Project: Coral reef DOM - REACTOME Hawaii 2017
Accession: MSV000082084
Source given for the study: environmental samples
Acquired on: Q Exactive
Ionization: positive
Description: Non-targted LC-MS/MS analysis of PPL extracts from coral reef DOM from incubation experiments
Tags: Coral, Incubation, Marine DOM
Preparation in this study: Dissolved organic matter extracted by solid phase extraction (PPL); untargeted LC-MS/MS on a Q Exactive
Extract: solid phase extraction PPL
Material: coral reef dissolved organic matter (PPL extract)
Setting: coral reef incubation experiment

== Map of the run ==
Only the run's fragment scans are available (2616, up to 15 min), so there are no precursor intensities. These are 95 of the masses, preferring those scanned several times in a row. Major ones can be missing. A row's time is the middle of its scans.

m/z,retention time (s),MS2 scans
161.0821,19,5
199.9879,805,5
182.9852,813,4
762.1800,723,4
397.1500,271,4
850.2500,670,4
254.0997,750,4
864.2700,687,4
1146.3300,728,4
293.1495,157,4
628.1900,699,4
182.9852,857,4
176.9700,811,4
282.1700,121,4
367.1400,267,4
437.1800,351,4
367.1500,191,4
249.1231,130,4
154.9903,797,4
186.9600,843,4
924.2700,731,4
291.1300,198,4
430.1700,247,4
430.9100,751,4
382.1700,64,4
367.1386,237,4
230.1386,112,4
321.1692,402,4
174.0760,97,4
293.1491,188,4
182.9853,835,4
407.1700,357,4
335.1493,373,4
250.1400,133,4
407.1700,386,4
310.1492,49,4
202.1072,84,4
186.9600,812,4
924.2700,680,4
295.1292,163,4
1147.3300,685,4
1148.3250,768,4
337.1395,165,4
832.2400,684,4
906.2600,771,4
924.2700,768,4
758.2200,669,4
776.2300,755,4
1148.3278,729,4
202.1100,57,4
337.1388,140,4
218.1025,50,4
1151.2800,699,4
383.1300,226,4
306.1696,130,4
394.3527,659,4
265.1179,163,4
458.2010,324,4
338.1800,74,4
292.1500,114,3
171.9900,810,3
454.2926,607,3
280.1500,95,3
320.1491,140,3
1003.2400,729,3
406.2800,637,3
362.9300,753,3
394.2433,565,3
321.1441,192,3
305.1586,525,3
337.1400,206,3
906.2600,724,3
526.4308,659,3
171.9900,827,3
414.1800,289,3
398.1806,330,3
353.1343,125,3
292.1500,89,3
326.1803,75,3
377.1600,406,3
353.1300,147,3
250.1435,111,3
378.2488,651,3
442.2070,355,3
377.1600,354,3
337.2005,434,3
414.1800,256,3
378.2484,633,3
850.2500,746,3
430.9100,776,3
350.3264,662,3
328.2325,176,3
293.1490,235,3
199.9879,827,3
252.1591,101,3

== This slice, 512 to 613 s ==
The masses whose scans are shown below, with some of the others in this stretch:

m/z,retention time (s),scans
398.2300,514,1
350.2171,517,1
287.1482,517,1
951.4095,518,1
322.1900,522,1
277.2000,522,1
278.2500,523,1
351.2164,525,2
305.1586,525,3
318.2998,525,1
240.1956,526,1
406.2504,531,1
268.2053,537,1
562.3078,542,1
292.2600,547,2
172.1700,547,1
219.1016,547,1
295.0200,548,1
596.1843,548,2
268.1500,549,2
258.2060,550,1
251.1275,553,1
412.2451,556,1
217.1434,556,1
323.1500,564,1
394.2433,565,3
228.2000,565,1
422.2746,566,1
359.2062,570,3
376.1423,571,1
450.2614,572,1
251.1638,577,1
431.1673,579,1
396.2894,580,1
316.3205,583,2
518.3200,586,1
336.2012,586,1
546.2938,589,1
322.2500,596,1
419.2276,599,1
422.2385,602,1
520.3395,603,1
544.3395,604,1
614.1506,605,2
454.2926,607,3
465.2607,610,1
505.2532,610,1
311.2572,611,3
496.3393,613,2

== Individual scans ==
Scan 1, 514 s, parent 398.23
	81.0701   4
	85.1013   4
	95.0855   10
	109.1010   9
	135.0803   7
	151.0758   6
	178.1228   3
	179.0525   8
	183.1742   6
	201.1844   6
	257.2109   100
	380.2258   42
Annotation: Lipid: LPE 12:0 (C17H36NO7P, [M+H]+). The spectrum gives chain length, not branching or attachment site.
Annotated peaks: 257.2109 C15H29O3+ | 201.1844 C12H25O2+ | 183.1742 C12H23O+ | 151.0758 C9H11O2+ | 135.0803 C9H11O+ | 109.1010 C8H13+ | 95.0855 C7H11+

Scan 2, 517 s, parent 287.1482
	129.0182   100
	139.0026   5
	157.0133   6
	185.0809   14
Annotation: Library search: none. Formula: undetermined. Low-mass fragments fit 157.0133 C6H5O5+, 129.0182 C5H5O4+.

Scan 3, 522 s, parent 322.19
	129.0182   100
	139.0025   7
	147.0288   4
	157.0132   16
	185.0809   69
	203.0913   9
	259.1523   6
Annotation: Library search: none. Formula: undetermined.

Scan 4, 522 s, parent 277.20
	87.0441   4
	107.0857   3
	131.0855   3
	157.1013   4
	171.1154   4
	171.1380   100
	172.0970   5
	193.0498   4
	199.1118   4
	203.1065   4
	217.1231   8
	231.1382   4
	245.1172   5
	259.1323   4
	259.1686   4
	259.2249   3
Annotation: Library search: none. Formula: undetermined. Low-mass fragments fit 171.1380 C10H19O2+.

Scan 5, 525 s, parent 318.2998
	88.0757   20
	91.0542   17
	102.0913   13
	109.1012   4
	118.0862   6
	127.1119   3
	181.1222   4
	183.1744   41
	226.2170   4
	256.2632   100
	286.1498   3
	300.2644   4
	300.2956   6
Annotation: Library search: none. Formula: undetermined. Low-mass fragments fit 118.0862 C5H12NO2+, 102.0913 C5H12NO+, 91.0542 C7H7+, 88.0757 C4H10NO+. Commonly read as 91.0542 (benzyl or tropylium), though other structures fit.

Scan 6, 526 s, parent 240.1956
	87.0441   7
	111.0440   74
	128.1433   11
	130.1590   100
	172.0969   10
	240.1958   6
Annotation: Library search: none. Formula: undetermined. Low-mass fragments fit 130.1590 C8H20N+, 128.1433 C8H18N+, 111.0440 C6H7O2+, 87.0441 C4H7O2+.

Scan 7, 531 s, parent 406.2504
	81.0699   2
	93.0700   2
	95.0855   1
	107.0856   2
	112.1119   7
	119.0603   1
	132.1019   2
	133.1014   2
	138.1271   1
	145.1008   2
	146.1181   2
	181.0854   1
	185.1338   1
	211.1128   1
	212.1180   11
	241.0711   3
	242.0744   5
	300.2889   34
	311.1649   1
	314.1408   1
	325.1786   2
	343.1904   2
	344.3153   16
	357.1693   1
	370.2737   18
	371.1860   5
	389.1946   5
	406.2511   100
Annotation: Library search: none. Formula: undetermined. Low-mass fragments fit 145.1008 C11H13+, 132.1019 C6H14NO2+, 112.1119 C7H14N+, 93.0700 C7H9+.

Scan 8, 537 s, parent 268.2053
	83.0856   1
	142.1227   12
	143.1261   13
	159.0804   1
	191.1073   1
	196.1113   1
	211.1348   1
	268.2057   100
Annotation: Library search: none. Formula: undetermined. Low-mass fragments fit 83.0856 C6H11+.

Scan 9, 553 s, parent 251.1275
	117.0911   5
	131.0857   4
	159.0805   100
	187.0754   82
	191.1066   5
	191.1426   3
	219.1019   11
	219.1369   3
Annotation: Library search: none. Formula: undetermined.

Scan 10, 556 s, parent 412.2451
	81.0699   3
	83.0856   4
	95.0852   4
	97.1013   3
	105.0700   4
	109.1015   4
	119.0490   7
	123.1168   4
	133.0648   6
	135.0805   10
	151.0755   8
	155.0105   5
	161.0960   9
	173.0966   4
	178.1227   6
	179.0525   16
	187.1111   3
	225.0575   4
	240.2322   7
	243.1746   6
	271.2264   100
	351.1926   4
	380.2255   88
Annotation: [M+H]+ of LPE 13:0, C18H38NO7P (rule-based lipid annotation).
Annotated peaks: 351.1926 C16H32O6P+ (C2H7NO lost) | 271.2264 C16H31O3+ | 243.1746 C17H23O+ | 240.2322 C15H30NO+ | 178.1227 C11H16NO+ | 173.0966 C12H13O+ | 161.0960 C11H13O+ | 155.0105 C3H8O5P+ | 151.0755 C9H11O2+ | 135.0805 C9H11O+ | 133.0648 C9H9O+ | 123.1168 C9H15+ | 119.0490 C8H7O+ | 95.0852 C7H11+

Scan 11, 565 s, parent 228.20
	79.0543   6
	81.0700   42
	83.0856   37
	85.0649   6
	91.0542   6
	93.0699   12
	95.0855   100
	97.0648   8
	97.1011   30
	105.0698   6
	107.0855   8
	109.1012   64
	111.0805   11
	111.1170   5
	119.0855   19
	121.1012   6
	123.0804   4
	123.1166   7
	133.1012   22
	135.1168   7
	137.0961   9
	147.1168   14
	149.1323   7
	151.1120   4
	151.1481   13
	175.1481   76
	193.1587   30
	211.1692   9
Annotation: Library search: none. Formula: undetermined.

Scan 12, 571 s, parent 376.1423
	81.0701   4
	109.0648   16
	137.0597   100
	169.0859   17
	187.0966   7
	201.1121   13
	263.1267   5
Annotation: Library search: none. Formula: undetermined. Low-mass fragments fit 109.0648 C7H9O+.

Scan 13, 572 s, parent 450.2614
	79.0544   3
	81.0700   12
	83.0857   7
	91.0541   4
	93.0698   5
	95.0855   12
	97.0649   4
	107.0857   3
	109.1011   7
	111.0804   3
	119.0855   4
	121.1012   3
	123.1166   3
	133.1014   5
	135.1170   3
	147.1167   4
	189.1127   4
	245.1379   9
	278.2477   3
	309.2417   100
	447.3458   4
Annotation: lysophosphatidylethanolamine; LPE 16:2; C21H40NO7P; [M+H]+. Double-bond position and branching are not determined.
Annotated peaks: 309.2417 C19H33O3+ | 133.1014 C10H13+ | 119.0855 C9H11+ | 109.1011 C8H13+ | 95.0855 C7H11+ | 93.0698 C7H9+ | 91.0541 C7H7+ | 83.0857 C6H11+ | 81.0700 C6H9+

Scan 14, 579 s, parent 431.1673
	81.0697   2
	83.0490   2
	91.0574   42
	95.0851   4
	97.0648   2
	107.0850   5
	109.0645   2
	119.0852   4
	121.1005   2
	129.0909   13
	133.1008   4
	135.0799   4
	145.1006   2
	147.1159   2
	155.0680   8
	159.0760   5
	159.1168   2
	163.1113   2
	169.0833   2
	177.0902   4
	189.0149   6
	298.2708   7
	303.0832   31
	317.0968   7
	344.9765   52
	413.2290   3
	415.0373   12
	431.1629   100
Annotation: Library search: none. Formula: undetermined. Low-mass fragments fit 159.0760 C6H11N2O3+, 133.1008 C10H13+, 129.0909 C7H13O2+, 119.0852 C9H11+, 107.0850 C8H11+, 95.0851 C7H11+.

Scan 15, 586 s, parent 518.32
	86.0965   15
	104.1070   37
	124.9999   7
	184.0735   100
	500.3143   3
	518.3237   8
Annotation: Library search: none. Formula: undetermined. Low-mass fragments fit 104.1070 C5H14NO+, 86.0965 C5H12N+. Commonly read as 104.1070 (choline), though other structures fit.

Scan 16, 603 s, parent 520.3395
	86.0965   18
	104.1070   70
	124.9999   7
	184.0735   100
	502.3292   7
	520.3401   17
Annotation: Lipid: LPC 18:2 (C26H50NO7P, [M+H]+). Double-bond position and branching are not determined.
Annotated peaks: 520.3401 precursor | 502.3292 C26H49NO6P+ (H2O lost) | 184.0735 C5H15NO4P+ | 124.9999 C2H6O4P+ | 104.1070 C5H14NO+ | 86.0965 C5H12N+

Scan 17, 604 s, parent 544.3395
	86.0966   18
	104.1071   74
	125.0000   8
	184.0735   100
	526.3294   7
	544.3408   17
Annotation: Level 3: LPC 20:4 | C28H50NO7P | [M+H]+.
Annotated peaks: 544.3408 precursor | 526.3294 C28H49NO6P+ (H2O lost) | 184.0735 C5H15NO4P+ | 125.0000 C2H6O4P+ | 104.1071 C5H14NO+ | 86.0966 C5H12N+

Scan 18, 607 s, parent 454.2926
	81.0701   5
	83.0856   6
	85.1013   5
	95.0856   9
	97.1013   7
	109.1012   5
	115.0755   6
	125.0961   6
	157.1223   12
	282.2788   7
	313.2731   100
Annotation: lysophosphatidylethanolamine; LPE 16:0; C21H44NO7P; [M+H]+. Branching and the place of the chain on the backbone are not determined.
Annotated peaks: 313.2731 C19H37O3+ | 282.2788 C18H36NO+ | 157.1223 C9H17O2+ | 125.0961 C8H13O+ | 115.0755 C6H11O2+ | 109.1012 C8H13+ | 97.1013 C7H13+ | 95.0856 C7H11+ | 85.1013 C6H13+ | 83.0856 C6H11+ | 81.0701 C6H9+

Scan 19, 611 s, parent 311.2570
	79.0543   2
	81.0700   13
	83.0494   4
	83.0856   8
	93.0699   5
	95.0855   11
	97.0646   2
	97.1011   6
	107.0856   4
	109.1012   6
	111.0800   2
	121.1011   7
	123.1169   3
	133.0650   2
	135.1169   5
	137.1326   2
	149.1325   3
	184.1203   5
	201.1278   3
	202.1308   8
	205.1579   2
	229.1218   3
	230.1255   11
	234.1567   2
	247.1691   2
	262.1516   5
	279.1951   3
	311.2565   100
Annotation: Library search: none. Formula: undetermined. Low-mass fragments fit 149.1325 C11H17+, 137.1326 C10H17+, 135.1169 C10H15+, 123.1169 C9H15+, 121.1011 C9H13+, 109.1012 C8H13+, 107.0856 C8H11+, 97.1011 C7H13+, 97.0646 C6H9O+, 95.0855 C7H11+, 93.0699 C7H9+, 83.0856 C6H11+, 83.0494 C5H7O+, 81.0700 C6H9+, 79.0543 C6H7+.

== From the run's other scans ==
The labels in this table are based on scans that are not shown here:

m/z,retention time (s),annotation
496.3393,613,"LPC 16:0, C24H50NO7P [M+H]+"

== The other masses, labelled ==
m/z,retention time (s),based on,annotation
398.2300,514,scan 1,"LPE 12:0, C17H36NO7P [M+H]+"
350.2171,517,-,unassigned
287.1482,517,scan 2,unassigned
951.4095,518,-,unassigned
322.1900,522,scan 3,unassigned
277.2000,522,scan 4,unassigned
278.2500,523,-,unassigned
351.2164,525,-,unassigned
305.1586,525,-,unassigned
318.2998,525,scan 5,unassigned
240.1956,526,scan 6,unassigned
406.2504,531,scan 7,unassigned
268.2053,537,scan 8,unassigned
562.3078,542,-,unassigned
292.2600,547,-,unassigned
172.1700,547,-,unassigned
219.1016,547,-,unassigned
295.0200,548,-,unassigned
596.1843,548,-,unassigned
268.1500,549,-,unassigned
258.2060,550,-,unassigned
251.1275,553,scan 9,unassigned
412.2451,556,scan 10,"LPE 13:0, C18H38NO7P [M+H]+"
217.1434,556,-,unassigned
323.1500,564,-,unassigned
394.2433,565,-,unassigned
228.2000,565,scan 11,unassigned
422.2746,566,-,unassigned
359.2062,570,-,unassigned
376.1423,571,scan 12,unassigned
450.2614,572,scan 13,"LPE 16:2, C21H40NO7P [M+H]+"
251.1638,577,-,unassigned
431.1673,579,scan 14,unassigned
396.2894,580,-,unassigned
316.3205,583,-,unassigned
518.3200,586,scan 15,unassigned
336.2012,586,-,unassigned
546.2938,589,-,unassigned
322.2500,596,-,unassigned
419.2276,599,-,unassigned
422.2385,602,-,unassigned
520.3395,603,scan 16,"LPC 18:2, C26H50NO7P [M+H]+"
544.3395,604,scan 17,"LPC 20:4, C28H50NO7P [M+H]+"
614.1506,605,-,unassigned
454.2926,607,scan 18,"LPE 16:0, C21H44NO7P [M+H]+"
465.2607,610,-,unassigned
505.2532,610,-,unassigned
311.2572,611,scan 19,unassigned